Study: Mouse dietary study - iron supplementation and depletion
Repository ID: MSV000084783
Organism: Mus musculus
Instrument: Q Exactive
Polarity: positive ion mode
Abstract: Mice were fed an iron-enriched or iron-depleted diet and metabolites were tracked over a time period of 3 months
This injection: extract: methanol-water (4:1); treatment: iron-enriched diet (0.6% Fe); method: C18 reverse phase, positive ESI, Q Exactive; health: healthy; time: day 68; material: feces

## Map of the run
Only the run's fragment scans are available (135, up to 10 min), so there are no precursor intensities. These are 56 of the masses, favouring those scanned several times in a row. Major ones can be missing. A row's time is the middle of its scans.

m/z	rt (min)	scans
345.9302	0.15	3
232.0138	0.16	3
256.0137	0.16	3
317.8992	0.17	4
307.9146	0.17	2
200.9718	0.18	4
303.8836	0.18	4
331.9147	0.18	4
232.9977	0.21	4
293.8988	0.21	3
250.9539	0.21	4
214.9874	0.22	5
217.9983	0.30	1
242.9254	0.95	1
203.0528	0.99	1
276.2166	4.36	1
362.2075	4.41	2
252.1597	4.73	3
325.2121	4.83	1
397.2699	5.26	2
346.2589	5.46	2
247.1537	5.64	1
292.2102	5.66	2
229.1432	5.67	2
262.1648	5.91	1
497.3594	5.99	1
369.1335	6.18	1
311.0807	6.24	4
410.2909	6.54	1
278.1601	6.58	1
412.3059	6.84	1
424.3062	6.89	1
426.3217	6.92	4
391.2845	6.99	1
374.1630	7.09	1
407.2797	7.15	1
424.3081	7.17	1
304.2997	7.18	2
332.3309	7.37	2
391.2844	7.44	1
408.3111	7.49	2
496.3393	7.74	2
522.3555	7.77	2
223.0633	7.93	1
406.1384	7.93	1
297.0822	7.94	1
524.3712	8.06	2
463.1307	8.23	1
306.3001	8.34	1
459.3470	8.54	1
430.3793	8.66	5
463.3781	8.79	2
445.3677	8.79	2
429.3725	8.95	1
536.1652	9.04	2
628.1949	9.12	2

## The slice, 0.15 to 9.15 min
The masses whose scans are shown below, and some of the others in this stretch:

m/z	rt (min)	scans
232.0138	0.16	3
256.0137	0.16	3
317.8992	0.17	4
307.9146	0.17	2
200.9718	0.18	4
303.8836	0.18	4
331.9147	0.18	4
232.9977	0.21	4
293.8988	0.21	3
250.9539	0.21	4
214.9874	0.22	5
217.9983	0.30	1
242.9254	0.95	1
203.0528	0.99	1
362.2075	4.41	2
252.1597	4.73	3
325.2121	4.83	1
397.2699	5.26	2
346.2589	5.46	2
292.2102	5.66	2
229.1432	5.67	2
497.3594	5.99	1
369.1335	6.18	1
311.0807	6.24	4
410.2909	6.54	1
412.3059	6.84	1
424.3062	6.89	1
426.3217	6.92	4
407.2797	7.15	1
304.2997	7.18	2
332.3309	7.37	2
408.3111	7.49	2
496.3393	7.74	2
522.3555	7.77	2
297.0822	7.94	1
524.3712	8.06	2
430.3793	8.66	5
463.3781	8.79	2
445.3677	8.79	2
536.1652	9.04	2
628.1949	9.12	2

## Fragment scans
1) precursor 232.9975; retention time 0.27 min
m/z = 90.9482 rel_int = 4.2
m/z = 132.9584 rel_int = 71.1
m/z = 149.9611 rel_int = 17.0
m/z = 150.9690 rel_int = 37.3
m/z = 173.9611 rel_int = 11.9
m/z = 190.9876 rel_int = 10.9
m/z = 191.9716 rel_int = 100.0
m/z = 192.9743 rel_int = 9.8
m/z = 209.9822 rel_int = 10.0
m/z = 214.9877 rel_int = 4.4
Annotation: Likely inorganic or metal-containing ion.

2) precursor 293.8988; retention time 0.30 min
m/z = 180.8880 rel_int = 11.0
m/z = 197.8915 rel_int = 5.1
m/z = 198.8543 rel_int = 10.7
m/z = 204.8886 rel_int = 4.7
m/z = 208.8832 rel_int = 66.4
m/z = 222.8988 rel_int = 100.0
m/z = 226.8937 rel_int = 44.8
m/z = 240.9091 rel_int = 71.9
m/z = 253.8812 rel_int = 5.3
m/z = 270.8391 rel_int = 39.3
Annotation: Likely inorganic or metal-containing ion.

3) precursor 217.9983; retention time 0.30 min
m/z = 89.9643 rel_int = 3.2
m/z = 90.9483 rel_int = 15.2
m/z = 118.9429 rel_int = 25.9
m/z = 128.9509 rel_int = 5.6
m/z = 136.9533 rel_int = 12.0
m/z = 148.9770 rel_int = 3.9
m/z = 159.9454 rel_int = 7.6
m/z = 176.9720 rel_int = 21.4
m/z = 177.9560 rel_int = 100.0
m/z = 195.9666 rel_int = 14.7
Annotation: Likely inorganic or metal-containing ion.

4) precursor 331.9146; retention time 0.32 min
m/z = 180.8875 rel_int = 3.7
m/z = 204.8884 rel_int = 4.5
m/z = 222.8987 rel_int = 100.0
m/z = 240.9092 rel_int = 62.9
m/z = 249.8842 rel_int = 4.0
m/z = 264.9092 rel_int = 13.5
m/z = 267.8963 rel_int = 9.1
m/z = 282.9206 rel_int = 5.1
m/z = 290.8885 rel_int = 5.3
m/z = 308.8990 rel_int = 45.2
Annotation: Likely inorganic or metal-containing ion.

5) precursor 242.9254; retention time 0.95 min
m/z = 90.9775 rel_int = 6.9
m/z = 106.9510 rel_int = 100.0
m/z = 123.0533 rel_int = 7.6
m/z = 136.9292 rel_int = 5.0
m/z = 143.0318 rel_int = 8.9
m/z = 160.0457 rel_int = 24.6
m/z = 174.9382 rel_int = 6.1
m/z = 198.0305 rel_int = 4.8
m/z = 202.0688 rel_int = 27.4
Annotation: Reads as salt cluster ion (C3H3O6Na3K+). This scan alone may not settle the call.

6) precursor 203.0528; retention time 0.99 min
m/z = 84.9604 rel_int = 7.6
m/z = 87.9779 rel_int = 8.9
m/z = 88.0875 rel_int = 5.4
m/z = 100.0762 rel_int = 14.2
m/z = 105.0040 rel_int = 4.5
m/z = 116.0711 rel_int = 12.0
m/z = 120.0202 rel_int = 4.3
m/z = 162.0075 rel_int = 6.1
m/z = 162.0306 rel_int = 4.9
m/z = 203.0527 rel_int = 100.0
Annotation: No formula scored well. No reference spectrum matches.

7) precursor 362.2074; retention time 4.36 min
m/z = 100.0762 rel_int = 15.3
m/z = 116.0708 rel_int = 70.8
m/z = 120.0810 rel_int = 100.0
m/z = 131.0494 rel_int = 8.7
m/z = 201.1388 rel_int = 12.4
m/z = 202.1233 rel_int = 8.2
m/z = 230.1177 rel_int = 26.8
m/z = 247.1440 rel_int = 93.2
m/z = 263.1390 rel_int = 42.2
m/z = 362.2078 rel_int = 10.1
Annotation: Tentatively Val-Phe-Pro, CC(C)C(N)C(=O)NC(Cc1ccccc1)C(=O)N1CCCC1C(=O)O or a related isomer (C19H27N3O4, [M+H]+). Likely class: Carboxylic acids and derivatives.
Assigned peaks:
  m/z 362.2078 precursor
  m/z 263.1390 C14H19N2O3+ (loss of C5H9NO)
  m/z 247.1440 C14H19N2O2+
  m/z 230.1177 C14H16NO2+
  m/z 202.1233 C13H16NO+
  m/z 201.1388 C13H17N2+
  m/z 131.0494 C9H7O+
  m/z 120.0810 C8H10N+
  m/z 116.0708 C5H10NO2+
  m/z 100.0762 C5H10NO+

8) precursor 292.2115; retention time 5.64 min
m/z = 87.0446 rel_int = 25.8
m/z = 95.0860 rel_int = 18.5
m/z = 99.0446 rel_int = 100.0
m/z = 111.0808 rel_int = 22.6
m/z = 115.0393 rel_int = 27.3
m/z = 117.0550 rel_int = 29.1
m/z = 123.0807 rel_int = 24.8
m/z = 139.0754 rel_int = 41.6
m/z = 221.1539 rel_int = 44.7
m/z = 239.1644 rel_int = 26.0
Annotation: A weak lead: FA 14:1;O3, C14H26O5, [M+NH4]+.
Assigned peaks:
  m/z 239.1644 C14H23O3+ (loss of 2 H2O + NH3)
  m/z 221.1539 C14H21O2+
  m/z 139.0754 C8H11O2+
  m/z 123.0807 C8H11O+
  m/z 117.0550 C5H9O3+
  m/z 115.0393 C5H7O3+
  m/z 111.0808 C7H11O+
  m/z 99.0446 C5H7O2+
  m/z 95.0860 C7H11+
  m/z 87.0446 C4H7O2+

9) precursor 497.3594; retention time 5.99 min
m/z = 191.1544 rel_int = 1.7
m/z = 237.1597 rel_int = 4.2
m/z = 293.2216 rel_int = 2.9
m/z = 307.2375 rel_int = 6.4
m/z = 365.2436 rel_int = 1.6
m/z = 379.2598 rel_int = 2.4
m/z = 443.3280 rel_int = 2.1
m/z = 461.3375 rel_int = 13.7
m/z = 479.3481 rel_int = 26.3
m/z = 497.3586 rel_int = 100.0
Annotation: C27H49N2O6+; most likely C27H48N2O6 as [M+H]+. No structure assigned.
Assigned peaks:
  m/z 497.3586 precursor
  m/z 479.3481 C27H47N2O5+ (loss of H2O)
  m/z 461.3375 C27H45N2O4+ (loss of 2 H2O)
  m/z 443.3280 C27H43N2O3+ (loss of 3 H2O)
  m/z 379.2598 C21H35N2O4+
  m/z 365.2436 C20H33N2O4+
  m/z 307.2375 C18H31N2O2+
  m/z 237.1597 C13H21N2O2+
  m/z 191.1544 C12H19N2+

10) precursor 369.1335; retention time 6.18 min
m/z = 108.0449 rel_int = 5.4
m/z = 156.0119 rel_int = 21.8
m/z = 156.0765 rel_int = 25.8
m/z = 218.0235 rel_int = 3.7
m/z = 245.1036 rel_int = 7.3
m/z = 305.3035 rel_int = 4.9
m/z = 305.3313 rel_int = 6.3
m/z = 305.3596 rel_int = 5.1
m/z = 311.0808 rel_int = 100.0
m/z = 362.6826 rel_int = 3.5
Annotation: Low-mass fragments fit 156.0765 C6H10N3O2+, 108.0449 C6H6NO+. Tentative formulas, best first: C14H21N6O4S+, score 0.17. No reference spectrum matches.

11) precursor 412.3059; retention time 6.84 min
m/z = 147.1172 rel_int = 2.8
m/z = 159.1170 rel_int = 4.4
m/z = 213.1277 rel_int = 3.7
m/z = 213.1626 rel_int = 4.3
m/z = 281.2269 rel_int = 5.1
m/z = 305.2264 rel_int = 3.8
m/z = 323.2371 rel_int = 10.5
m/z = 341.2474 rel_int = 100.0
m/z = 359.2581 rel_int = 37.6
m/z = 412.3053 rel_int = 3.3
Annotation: Tentatively Norcholic acid, CC(CC(=O)O)C1CCC2C3C(O)CC4CC(O)CCC4(C)C3CC(O)C12C (C23H38O5, [M+NH4]+). Likely class: Steroids and steroid derivatives.
Ranked candidates for C23H38O5 [M+NH4]+:
  Norcholic acid, CC(CC(=O)O)C1CCC2C3C(O)CC4CC(O)CCC4(C)C3CC(O)C12C: 0.53
  CC(CCC(=O)O)C1CCC2C1C(O)CC1C2C(O)CC2CC(O)CCC21C: 0.08
  CC(CCC(=O)O)C1CCC2C3C(O)CC4CC(O)CCC4C3CC(O)C12C: 0.05
  Noravicholic acid, CC(CC(=O)O)C1C(O)CC2C3C(O)CC4CC(O)CCC4(C)C3CCC21C: 0.04
  CC(CCC(=O)O)C1C(O)CC2C1CCC1C2C(O)CC2CC(O)CCC21C: 0.04
  not listed: 0.26
Assigned peaks:
  m/z 412.3053 precursor
  m/z 359.2581 C23H35O3+ (loss of 2 H2O + NH3)
  m/z 341.2474 C23H33O2+
  m/z 323.2371 C23H31O+
  m/z 281.2269 C21H29+
  m/z 159.1170 C12H15+

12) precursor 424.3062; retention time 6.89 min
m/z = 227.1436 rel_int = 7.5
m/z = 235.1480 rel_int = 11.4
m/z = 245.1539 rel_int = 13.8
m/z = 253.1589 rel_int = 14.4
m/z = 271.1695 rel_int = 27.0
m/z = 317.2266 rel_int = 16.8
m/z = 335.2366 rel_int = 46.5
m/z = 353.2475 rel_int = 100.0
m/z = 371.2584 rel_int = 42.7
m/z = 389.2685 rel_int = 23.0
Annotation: Tentatively 7-Ketodeoxycholic acid, CC(CCC(=O)O)C1CCC2C3C(=O)CC4CC(O)CCC4(C)C3CC(O)C12C (C24H38O5, [M+NH4]+). Likely class: Steroids and steroid derivatives.
Ranked candidates for C24H38O5 [M+NH4]+:
  7-Ketodeoxycholic acid, CC(CCC(=O)O)C1CCC2C3C(=O)CC4CC(O)CCC4(C)C3CC(O)C12C: 0.66
  not listed: 0.34
Assigned peaks:
  m/z 389.2685 C24H37O4+ (loss of H2O + NH3)
  m/z 371.2584 C24H35O3+ (loss of 2 H2O + NH3)
  m/z 353.2475 C24H33O2+
  m/z 335.2366 C24H31O+
  m/z 227.1436 C16H19O+

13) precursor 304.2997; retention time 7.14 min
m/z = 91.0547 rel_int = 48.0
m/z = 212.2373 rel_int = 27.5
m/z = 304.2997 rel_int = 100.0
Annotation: Benzododecinium, CCCCCCCCCCCC[N+](C)(C)Cc1ccccc1 or a close isomer (C21H38N, [M]+). Likely class: Benzene and substituted derivatives.
Assigned peaks:
  m/z 304.2997 precursor
  m/z 212.2373 C14H30N+ (loss of C7H8)
  m/z 91.0547 C7H7+

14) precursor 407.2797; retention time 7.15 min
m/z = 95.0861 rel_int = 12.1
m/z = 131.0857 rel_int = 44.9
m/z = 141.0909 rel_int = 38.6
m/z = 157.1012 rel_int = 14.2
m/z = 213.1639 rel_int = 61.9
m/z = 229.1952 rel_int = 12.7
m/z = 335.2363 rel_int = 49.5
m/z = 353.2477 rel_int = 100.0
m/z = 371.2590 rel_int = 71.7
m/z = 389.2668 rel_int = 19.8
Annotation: C24H39O5+; most likely C24H38O5 as [M+H]+. No structure assigned. Likely class: Steroids and steroid derivatives.
Ranked candidates for C24H38O5 [M+H]+:
  CC(CCC(=O)O)C1CCC2C3C(=CC(O)C12C)C1(C)CCC(O)CC1CC3O: 0.10
  3alpha,12beta-Dihydroxy-11-oxo-5beta-cholan-24-oic Acid, CC(CCC(=O)O)C1CCC2C3CCC4CC(O)CCC4(C)C3C(=O)C(O)C12C: 0.06
  CC(CCC(=O)O)C1CCC2C3C(O)CC4CC(O)CCC4(C)C3C(=O)CC12C: 0.03
  not listed: 0.81
Assigned peaks:
  m/z 371.2590 C24H35O3+ (loss of 2 H2O)
  m/z 353.2477 C24H33O2+ (loss of 3 H2O)
  m/z 229.1952 C17H25+
  m/z 213.1639 C16H21+
  m/z 157.1012 C12H13+
  m/z 141.0909 C8H13O2+
  m/z 131.0857 C10H11+
  m/z 95.0861 C7H11+

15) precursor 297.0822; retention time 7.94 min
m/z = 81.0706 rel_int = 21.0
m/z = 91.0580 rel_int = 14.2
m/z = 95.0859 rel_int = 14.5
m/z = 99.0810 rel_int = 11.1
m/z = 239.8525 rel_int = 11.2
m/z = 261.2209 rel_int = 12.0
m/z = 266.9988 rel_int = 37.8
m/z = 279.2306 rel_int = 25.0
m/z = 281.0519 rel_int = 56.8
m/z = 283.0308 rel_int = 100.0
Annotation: Reads as iron adduct ion (FeC10H25O4S+).

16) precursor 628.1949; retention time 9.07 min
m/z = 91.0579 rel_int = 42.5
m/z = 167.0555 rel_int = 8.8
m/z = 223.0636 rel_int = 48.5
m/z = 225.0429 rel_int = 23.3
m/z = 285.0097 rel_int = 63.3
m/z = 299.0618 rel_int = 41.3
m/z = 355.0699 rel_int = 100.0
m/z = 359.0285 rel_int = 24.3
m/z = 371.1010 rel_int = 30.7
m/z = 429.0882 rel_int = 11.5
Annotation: Likely siloxane background ion.

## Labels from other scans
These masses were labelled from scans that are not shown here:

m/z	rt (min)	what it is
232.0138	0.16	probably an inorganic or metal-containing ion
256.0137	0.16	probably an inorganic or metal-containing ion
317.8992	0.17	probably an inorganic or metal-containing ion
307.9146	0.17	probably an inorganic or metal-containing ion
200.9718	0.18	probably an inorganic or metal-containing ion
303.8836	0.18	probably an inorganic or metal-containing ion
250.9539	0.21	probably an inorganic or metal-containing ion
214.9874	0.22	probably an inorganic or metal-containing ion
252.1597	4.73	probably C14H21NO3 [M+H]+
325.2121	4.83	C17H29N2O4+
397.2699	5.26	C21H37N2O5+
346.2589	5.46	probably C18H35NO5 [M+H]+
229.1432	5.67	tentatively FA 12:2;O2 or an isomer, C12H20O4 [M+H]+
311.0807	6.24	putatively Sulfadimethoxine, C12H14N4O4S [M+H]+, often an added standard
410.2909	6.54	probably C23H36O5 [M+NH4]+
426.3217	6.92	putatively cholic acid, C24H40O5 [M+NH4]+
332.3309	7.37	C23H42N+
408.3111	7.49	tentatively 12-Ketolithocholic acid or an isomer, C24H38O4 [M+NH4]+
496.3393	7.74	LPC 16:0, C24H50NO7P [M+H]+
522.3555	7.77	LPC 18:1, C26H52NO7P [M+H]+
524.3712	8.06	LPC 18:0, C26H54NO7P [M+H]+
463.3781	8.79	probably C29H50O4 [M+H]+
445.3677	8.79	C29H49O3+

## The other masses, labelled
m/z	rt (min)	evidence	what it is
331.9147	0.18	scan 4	probably an inorganic or metal-containing ion
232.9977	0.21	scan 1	probably an inorganic or metal-containing ion
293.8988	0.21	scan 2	probably an inorganic or metal-containing ion
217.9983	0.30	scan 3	probably an inorganic or metal-containing ion
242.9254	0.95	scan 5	probably a salt cluster ion
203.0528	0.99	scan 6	unknown
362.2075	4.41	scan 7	tentatively Val-Phe-Pro or an isomer, C19H27N3O4 [M+H]+
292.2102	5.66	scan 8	tentatively FA 14:1;O3, C14H26O5 [M+NH4]+
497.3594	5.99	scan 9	probably C27H48N2O6 [M+H]+
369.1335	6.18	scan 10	unknown
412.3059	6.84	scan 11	tentatively Norcholic acid, C23H38O5 [M+NH4]+
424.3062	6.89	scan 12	tentatively 7-Ketodeoxycholic acid, C24H38O5 [M+NH4]+
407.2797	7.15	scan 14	probably C24H38O5 [M+H]+
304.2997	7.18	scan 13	Benzododecinium or an isomer, C21H38N [M]+, usually a lab contaminant
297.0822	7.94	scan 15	probably an iron adduct ion
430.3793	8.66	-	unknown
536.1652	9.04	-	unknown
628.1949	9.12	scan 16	probably a siloxane background ion